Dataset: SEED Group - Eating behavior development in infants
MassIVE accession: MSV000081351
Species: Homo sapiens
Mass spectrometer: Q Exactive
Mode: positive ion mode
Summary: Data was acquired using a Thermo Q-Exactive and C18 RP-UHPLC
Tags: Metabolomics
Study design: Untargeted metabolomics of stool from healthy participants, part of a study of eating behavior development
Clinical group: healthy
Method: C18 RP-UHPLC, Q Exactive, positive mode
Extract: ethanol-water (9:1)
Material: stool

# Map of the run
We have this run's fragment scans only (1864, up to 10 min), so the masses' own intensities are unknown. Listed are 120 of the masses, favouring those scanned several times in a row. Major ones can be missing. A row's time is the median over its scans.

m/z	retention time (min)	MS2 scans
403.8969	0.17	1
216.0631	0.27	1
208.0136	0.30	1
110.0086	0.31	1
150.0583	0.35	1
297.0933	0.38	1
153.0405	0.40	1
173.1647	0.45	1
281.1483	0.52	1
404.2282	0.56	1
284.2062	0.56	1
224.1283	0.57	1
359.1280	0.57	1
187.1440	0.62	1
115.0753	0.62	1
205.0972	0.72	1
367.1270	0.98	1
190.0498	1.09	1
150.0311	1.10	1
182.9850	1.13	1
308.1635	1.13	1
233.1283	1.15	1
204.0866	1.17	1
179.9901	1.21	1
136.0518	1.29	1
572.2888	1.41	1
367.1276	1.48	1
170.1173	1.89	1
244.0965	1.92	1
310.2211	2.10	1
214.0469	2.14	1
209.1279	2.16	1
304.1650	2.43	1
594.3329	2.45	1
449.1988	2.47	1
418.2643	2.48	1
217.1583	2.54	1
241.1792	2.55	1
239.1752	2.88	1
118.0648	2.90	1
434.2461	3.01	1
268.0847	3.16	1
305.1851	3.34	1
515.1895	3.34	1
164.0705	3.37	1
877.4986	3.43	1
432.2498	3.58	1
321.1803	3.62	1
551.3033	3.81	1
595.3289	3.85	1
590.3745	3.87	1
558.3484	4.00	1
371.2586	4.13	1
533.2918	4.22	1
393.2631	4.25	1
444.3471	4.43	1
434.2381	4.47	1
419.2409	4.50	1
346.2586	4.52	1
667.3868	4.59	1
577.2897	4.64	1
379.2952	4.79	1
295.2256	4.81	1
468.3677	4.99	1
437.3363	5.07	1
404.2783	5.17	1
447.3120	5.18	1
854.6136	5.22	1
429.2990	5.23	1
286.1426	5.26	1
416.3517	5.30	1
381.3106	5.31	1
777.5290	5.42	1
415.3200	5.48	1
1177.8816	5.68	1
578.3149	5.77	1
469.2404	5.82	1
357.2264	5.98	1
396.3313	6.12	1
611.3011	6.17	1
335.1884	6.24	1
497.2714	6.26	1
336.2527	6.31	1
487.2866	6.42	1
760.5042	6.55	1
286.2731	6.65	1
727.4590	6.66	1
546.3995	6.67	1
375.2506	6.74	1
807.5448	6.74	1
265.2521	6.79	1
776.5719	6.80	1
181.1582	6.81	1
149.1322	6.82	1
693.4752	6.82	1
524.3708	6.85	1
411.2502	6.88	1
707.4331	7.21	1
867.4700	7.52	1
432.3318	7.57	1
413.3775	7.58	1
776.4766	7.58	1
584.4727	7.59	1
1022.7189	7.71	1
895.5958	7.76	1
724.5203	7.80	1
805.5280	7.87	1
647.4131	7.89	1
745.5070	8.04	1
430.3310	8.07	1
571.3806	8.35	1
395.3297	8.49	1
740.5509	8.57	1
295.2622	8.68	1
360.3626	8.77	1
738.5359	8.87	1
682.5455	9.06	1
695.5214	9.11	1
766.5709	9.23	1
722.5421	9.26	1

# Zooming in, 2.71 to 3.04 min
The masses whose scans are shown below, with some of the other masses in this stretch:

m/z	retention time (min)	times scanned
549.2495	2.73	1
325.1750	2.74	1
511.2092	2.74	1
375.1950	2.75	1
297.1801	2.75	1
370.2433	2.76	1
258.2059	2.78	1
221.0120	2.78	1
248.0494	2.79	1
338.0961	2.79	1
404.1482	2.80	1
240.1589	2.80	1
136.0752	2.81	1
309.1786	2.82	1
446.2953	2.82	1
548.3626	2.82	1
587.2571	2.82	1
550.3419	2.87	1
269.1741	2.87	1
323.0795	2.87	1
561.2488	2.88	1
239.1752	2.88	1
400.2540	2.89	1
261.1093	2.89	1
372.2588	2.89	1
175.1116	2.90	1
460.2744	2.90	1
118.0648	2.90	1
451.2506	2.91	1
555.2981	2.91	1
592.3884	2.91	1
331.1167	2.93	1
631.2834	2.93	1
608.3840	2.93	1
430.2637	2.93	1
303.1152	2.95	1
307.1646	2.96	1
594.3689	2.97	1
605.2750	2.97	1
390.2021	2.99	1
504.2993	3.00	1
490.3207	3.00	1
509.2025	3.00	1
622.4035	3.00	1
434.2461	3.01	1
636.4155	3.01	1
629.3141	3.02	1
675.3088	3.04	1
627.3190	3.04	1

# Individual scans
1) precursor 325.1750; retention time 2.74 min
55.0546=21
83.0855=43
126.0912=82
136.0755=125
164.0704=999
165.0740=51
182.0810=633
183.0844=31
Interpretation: The ion is C16H25N2O5+. This scan alone may not settle the call.
Annotated peaks: 83.0855: C6H11+ | 126.0912: C7H12NO+ loss of C9H13NO4 | 136.0755: C8H10NO+ loss of C8H15NO4 | 164.0704: C9H10NO2+ loss of C7H15NO3 | 182.0810: C9H12NO3+ loss of C7H13NO2

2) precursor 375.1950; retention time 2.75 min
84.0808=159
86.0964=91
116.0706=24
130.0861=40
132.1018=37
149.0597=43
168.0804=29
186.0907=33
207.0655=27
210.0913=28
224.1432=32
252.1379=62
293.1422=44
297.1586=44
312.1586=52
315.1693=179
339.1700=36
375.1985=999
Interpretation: By mass alone: 116.0706 C5H10NO2+, 86.0964 C5H12N+, 84.0808 C5H10N+. No confident formula. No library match.

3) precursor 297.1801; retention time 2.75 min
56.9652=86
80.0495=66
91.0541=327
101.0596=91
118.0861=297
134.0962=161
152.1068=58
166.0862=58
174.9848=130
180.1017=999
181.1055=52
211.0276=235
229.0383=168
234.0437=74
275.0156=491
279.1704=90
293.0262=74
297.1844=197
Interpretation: Ion formula probably C15H25N2O4+.
Annotated peaks: 80.0495: C5H6N+ | 91.0541: C7H7+ | 101.0596: C5H9O2+ loss of C10H16N2O2 | 118.0861: C5H12NO2+ loss of C10H13NO2 | 134.0962: C9H12N+ loss of C6H13NO4 | 152.1068: C9H14NO+ loss of C6H11NO3 | 166.0862: C9H12NO2+ loss of C6H13NO2 | 180.1017: C10H14NO2+ loss of C5H11NO2 | 279.1704: C15H23N2O3+ loss of H2O

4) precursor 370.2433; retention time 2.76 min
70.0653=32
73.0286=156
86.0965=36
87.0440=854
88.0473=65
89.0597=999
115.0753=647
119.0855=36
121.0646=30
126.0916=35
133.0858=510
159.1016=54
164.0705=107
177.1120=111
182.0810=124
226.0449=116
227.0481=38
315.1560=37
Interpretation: Ion C16H36NO8+, likely [M+NH4]+ of C16H32O8; structure open.
Annotated peaks: 73.0286: C3H5O2+ | 87.0440: C4H7O2+ | 89.0597: C4H9O2+ | 115.0753: C6H11O2+ | 133.0858: C6H13O3+ | 159.1016: C8H15O3+ | 164.0705: C9H10NO2+ | 177.1120: C8H17O4+ loss of C8H19NO4 | 182.0810: C9H12NO3+

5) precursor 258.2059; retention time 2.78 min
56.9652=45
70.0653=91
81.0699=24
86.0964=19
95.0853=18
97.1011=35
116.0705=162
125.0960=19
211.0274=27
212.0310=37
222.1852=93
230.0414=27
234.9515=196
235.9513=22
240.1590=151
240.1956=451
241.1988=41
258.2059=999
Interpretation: The ion is C14H28NO3+.
Annotated peaks: 70.0653: C4H8N+ loss of C10H20O3 | 81.0699: C6H9+ loss of C8H19NO3 | 86.0964: C5H12N+ loss of C9H16O3 | 95.0853: C7H11+ loss of C7H17NO3 | 97.1011: C7H13+ loss of C7H15NO3 | 116.0705: C5H10NO2+ loss of C9H18O | 125.0960: C8H13O+ loss of C6H15NO2 | 222.1852: C14H24NO+ loss of 2 H2O | 240.1956: C14H26NO2+ loss of H2O | 258.2059: C14H28NO3+ precursor

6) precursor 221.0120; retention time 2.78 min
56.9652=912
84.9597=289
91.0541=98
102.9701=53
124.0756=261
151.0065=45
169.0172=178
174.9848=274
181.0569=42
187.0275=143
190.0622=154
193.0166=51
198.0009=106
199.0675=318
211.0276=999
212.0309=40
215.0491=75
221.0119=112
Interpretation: Likely calcium adduct ion: CaC9H9O4+.

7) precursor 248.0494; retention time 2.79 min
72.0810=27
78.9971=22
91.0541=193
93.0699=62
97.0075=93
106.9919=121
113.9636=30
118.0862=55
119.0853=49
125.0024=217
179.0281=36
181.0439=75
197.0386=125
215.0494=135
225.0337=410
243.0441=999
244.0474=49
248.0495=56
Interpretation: By mass alone: 93.0699 C7H9+, 91.0541 C7H7+. No confident formula. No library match.

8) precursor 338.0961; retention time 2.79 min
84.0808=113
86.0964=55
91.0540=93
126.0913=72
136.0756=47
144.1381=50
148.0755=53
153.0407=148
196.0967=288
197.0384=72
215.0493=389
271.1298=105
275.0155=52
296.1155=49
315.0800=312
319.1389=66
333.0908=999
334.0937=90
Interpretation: By mass alone: 126.0913 C7H12NO+, 91.0540 C7H7+, 86.0964 C5H12N+, 84.0808 C5H10N+. No confident formula. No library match.

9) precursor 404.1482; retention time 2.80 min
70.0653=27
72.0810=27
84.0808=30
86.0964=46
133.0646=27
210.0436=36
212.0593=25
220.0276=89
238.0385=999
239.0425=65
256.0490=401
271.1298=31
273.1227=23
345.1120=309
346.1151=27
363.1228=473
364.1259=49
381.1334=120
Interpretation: Formula candidates: C16H26N3O7S+ 0.17. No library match.

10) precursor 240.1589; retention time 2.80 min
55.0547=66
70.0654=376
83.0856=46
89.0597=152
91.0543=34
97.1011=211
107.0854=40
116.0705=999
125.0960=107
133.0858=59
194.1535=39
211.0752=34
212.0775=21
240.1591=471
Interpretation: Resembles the [M+H-H2O]+ spectrum of 3-hydroxylauroyl proline (CCCCCCCCCC(O)CC(=O)N1CCCC1C(=O)O, m/z 296.2220); the precursor differs by -C4H8. Ion formula C13H22NO3+. The formula is firmer than the structure.
Annotated peaks: 55.0547: C4H7+ loss of C9H15NO3 | 70.0654: C4H8N+ loss of C9H14O3 | 83.0856: C6H11+ loss of C7H11NO3 | 97.1011: C7H13+ loss of C6H9NO3 | 107.0854: C8H11+ loss of C5H11NO3 | 116.0705: C5H10NO2+ loss of C8H12O | 125.0960: C8H13O+ loss of C5H9NO2 | 194.1535: C12H20NO+ loss of CH2O2 | 240.1591: C13H22NO3+ precursor

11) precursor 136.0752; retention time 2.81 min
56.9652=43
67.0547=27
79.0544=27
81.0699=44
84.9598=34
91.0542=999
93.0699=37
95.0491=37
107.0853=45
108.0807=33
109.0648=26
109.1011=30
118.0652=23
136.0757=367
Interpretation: The ion is C8H10NO+.
Annotated peaks: 81.0699: C6H9+ loss of C2HNO | 91.0542: C7H7+ loss of CH3NO | 136.0757: C8H10NO+ precursor

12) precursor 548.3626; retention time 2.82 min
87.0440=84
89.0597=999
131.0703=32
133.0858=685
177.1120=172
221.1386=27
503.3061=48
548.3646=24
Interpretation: Ion C24H54NO12+, likely [M+NH4]+ of C24H50O12; structure open. Class: Organooxygen compounds.
Annotated peaks: 87.0440: C4H7O2+ | 89.0597: C4H9O2+ | 133.0858: C6H13O3+ | 177.1120: C8H17O4+ | 503.3061: C22H47O12+ loss of C2H7N | 548.3646: C24H54NO12+ precursor
Structure candidates for C24H50O12 [M+NH4]+, most likely first: CCOCCOCCOCCOCCOCCOCCOCCOCCOCCOCCOCCO (in silico) (0.13) | not listed (0.87)

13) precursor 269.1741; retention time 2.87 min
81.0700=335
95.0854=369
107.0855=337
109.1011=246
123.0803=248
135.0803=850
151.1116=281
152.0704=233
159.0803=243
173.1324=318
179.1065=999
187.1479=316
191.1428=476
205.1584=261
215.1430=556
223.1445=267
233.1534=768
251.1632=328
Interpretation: Precursor loses H2O to 251.1632, 2 H2O to 233.1534, 3 H2O to 215.1430, CH2O2 + H2O to 205.1584. By mass alone: 151.1116 C10H15O+, 123.0803 C8H11O+, 109.1011 C8H13+, 107.0855 C8H11+, 95.0854 C7H11+, 81.0700 C6H9+. No confident formula. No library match.

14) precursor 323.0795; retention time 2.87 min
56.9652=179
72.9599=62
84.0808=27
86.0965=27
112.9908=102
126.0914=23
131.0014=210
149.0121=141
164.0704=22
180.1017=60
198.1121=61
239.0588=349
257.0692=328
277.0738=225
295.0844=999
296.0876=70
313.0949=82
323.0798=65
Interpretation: Likely calcium adduct ion: CaC14H19O6+.

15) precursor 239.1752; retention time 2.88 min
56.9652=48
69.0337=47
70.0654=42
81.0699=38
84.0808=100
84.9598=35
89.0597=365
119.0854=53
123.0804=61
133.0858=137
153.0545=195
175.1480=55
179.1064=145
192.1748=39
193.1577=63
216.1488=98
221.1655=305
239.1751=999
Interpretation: Ion formula probably C13H23N2O2+.
Annotated peaks: 69.0337: C4H5O+ loss of C9H18N2O | 70.0654: C4H8N+ loss of C9H15NO2 | 81.0699: C6H9+ loss of C7H14N2O2 | 84.0808: C5H10N+ loss of C8H13NO2 | 119.0854: C9H11+ loss of C4H12N2O2 | 123.0804: C8H11O+ loss of C5H12N2O | 179.1064: C11H15O2+ loss of C2H8N2 | 221.1655: C13H21N2O+ loss of H2O | 239.1751: C13H23N2O2+ precursor

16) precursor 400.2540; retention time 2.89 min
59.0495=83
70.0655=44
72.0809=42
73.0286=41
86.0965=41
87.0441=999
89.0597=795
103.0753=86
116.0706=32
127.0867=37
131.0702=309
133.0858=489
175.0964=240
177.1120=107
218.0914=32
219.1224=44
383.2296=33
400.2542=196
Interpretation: Ion C17H38NO9+, likely [M+NH4]+ of C17H34O9; structure open.
Annotated peaks: 59.0495: C3H7O+ | 73.0286: C3H5O2+ | 87.0441: C4H7O2+ | 89.0597: C4H9O2+ | 103.0753: C5H11O2+ | 131.0702: C6H11O3+ | 133.0858: C6H13O3+ | 175.0964: C8H15O4+ | 177.1120: C8H17O4+ | 219.1224: C10H19O5+ | 400.2542: C17H38NO9+ precursor

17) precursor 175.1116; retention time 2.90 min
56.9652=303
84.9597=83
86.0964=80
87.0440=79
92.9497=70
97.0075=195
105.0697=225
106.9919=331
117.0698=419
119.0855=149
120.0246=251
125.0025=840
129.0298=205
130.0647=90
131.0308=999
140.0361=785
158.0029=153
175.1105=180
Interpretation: Ion formula probably C12H15O+. Possibly formed in the source. Much of the strong signal is not assigned to this ion.

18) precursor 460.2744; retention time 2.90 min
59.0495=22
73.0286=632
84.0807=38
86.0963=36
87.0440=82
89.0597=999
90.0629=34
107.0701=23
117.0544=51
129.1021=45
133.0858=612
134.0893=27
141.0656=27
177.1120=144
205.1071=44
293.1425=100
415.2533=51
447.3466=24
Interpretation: Ion C19H42NO11+, likely [M+NH4]+ of C19H38O11; structure open.
Annotated peaks: 73.0286: C3H5O2+ | 87.0440: C4H7O2+ | 89.0597: C4H9O2+ | 117.0544: C5H9O3+ | 133.0858: C6H13O3+ | 177.1120: C8H17O4+ | 205.1071: C9H17O5+ | 415.2533: C18H39O10+ loss of CH3NO
Structure candidates for C19H38O11 [M+NH4]+, most likely first: O=COCCOCCOCCOCCOCCOCCOCCOCCOCCO (in silico) (0.21) | not listed (0.79)

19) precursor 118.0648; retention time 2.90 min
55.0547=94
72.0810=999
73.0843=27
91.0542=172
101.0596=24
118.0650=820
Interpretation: The ion is C8H8N+.

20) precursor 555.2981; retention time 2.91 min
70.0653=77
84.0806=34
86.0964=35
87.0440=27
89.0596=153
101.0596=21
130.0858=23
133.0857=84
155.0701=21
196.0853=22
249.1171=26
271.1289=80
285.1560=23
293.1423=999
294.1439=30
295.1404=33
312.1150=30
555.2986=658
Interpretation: Ion formula probably C23H48NaO13+. Another ion of the same compound would help confirm this. Much of the strong signal is not assigned to this ion.

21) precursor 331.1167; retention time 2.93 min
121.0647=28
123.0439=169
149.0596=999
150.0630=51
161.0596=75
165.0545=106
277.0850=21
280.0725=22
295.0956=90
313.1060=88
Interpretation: Ion C18H19O6+, likely [M+H]+ of C18H18O6; structure open.
Annotated peaks: 123.0439: C7H7O2+ | 149.0596: C9H9O2+ loss of C9H10O4 | 161.0596: C10H9O2+ loss of C8H10O4 | 165.0545: C9H9O3+ loss of C9H10O3 | 295.0956: C18H15O4+ loss of 2 H2O | 313.1060: C18H17O5+ loss of H2O
Structure candidates for C18H18O6 [M+H]+, most likely first: 3,4-bis[(3,4-dihydroxyphenyl)methyl]oxolan-2-one, O=C1OCC(Cc2ccc(O)c(O)c2)C1Cc1ccc(O)c(O)c1 (0.13) | O=C1OCC(Cc2cc(O)cc(O)c2)C1Cc1cc(O)cc(O)c1 (in silico) (0.06) | not listed (0.81)

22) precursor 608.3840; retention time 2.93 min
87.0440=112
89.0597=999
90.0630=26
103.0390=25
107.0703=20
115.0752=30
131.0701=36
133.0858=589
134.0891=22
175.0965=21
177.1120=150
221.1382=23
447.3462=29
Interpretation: Formula C26H54O14, ion [M+NH4]+. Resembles HO-PEG13-OH (OCCOCCOCCOCCOCCOCCOCCOCCOCCOCCOCCOCCOCCO) but not peak for peak; possibly an isomer.
Annotated peaks: 87.0440: C4H7O2+ | 89.0597: C4H9O2+ | 133.0858: C6H13O3+ | 177.1120: C8H17O4+ | 221.1382: C10H21O5+

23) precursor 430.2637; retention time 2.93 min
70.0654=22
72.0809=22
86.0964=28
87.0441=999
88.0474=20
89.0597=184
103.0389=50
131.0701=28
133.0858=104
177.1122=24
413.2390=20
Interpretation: Ion C18H40NO10+, likely [M+NH4]+ of C18H36O10; structure open.
Annotated peaks: 87.0441: C4H7O2+ | 89.0597: C4H9O2+ | 103.0389: C4H7O3+ | 133.0858: C6H13O3+
Structure candidates for C18H36O10 [M+NH4]+, most likely first: CC(=O)OCCOCCOCCOCCOCCOCCOCCOCCO (in silico) (0.19) | OCCOCCOCCOC=COCCOCCOCCOCCOCCO (0.04) | not listed (0.77)

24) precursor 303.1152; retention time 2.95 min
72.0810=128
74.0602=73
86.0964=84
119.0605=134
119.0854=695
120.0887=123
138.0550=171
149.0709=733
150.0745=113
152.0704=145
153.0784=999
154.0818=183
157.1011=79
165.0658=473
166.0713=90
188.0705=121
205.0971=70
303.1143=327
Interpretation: Ion formula probably C16H19N2O2S+.
Annotated peaks: 72.0810: C4H10N+ | 74.0602: C3H8NO+ | 86.0964: C5H12N+ | 119.0605: C7H7N2+ loss of C9H12O2S | 119.0854: C9H11+ loss of C7H8N2O2S | 138.0550: C7H8NO2+ loss of C9H11NS | 149.0709: C8H9N2O+ loss of C8H10OS | 152.0704: C8H10NO2+ loss of C8H9NS | 153.0784: C8H11NO2+• | 157.1011: C12H13+ loss of C4H6N2O2S | 165.0658: C8H9N2O2+ loss of C8H10S | 188.0705: C11H10NO2+ loss of C5H9NS | 205.0971: C11H13N2O2+ loss of C5H6S | 303.1143: C16H19N2O2S+ precursor
Structure candidates for C16H18N2O2S [M+H]+, most likely first: CC(C)(C)c1ccc(CNc2ccc3oc(=O)[nH]c3c2)s1 (0.13) | not listed (0.87)

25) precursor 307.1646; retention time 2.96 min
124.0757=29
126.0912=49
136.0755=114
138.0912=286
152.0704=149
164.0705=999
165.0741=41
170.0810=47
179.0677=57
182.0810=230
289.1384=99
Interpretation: The ion is C16H23N2O4+.
Annotated peaks: 126.0912: C7H12NO+ loss of C9H11NO3 | 136.0755: C8H10NO+ loss of C8H13NO3 | 138.0912: C8H12NO+ loss of C8H11NO3 | 152.0704: C8H10NO2+ loss of C8H13NO2 | 164.0705: C9H10NO2+ loss of C7H13NO2 | 170.0810: C8H12NO3+ loss of C8H11NO | 182.0810: C9H12NO3+ loss of C7H11NO

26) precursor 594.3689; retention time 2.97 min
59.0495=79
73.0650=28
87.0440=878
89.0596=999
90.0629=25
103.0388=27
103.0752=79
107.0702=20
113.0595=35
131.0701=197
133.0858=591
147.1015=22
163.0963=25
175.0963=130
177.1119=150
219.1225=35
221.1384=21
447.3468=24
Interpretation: Ion C25H56NO14+, likely [M+NH4]+ of C25H52O14; structure open.
Annotated peaks: 59.0495: C3H7O+ | 87.0440: C4H7O2+ | 89.0596: C4H9O2+ | 103.0752: C5H11O2+ | 131.0701: C6H11O3+ | 133.0858: C6H13O3+ | 175.0963: C8H15O4+ | 177.1119: C8H17O4+

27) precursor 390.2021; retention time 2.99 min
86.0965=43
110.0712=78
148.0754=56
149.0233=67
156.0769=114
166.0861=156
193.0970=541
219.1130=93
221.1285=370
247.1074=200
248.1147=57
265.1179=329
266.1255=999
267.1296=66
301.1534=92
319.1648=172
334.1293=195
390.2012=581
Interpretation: Ion formula probably C20H28N3O5+. Another ion of the same compound would help confirm this.
Annotated peaks: 86.0965: C5H12N+ | 110.0712: C5H8N3+ | 148.0754: C9H10NO+ | 149.0233: C8H5O3+ | 156.0769: C6H10N3O2+ | 166.0861: C9H12NO2+ | 193.0970: C10H13N2O2+ loss of C10H15NO3 | 219.1130: C12H15N2O2+ loss of C8H13NO3 | 221.1285: C12H17N2O2+ loss of C8H11NO3 | 247.1074: C13H15N2O3+ loss of C7H13NO2 | 265.1179: C13H17N2O4+ loss of C7H11NO | 266.1255: C13H18N2O4+• | 301.1534: C17H21N2O3+ loss of C3H7NO2 | 319.1648: C17H23N2O4+ loss of C3H5NO | 390.2012: C20H28N3O5+ precursor

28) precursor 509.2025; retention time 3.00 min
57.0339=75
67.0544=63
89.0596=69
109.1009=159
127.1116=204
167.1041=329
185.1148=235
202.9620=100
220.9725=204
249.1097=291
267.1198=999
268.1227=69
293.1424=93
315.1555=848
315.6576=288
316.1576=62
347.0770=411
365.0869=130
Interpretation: By mass alone: 127.1116 C8H15O+, 109.1009 C8H13+, 89.0596 C4H9O2+, 67.0544 C5H7+, 57.0339 C3H5O+. No confident formula. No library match.

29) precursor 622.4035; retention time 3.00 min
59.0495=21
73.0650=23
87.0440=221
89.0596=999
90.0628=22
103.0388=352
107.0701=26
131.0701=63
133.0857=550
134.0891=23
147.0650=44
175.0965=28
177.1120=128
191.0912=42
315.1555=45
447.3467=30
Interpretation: Ion C27H60NO14+, likely [M+NH4]+ of C27H56O14; structure open.
Annotated peaks: 87.0440: C4H7O2+ | 89.0596: C4H9O2+ | 103.0388: C4H7O3+ | 131.0701: C6H11O3+ | 133.0857: C6H13O3+ | 147.0650: C6H11O4+ | 177.1120: C8H17O4+ | 191.0912: C8H15O5+

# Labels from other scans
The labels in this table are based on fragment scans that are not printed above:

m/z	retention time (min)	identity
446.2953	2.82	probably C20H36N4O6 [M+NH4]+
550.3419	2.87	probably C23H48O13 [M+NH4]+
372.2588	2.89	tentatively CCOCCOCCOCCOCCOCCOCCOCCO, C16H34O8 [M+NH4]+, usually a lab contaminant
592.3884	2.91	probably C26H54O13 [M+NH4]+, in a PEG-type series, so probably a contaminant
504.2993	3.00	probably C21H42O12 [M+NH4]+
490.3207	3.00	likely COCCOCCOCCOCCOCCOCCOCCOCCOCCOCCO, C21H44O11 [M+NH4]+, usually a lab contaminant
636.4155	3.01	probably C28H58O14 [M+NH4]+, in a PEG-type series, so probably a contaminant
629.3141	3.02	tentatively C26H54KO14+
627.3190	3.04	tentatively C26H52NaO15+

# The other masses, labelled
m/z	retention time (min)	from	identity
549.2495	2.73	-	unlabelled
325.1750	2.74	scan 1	probably C16H25N2O5+
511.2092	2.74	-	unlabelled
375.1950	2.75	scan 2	unlabelled
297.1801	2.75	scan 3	tentatively C15H25N2O4+
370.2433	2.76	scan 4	probably C16H32O8 [M+NH4]+
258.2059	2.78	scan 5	C14H28NO3+
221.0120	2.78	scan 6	probably a calcium adduct ion
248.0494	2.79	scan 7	unlabelled
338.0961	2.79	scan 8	unlabelled
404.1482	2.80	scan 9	unlabelled
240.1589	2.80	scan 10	C13H22NO3+
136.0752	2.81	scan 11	C8H10NO+
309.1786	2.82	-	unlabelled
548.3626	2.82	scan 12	probably C24H50O12 [M+NH4]+, in a PEG-type series, so probably a contaminant
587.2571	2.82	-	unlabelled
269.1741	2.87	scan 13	unlabelled
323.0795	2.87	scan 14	probably a calcium adduct ion
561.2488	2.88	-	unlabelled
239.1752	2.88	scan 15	tentatively C13H23N2O2+
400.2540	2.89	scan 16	probably C17H34O9 [M+NH4]+
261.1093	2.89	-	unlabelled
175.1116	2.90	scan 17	tentatively C12H15O+ (the spectrum may be mixed)
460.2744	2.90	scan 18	probably C19H38O11 [M+NH4]+
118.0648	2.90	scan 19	probably C8H8N+
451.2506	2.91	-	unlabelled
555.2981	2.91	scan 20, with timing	probably [M+Na]+ of the molecule that gives 550.3419 (C23H48O13)
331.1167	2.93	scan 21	probably C18H18O6 [M+H]+
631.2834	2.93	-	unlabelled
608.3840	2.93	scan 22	tentatively HO-PEG13-OH or an isomer, C26H54O14 [M+NH4]+, usually a lab contaminant
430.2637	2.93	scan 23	probably C18H36O10 [M+NH4]+
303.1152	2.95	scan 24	tentatively C16H19N2O2S+
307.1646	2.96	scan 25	C16H23N2O4+
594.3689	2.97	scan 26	probably C25H52O14 [M+NH4]+
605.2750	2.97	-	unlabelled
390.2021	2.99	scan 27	tentatively C20H28N3O5+
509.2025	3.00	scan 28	unlabelled
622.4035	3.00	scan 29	probably C27H56O14 [M+NH4]+
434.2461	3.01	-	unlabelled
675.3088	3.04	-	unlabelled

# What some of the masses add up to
- At 2.87 min, 2 masses probably come from one molecule, C23H48O13: 550.3419 [M+NH4]+ and 555.2981 [M+Na]+.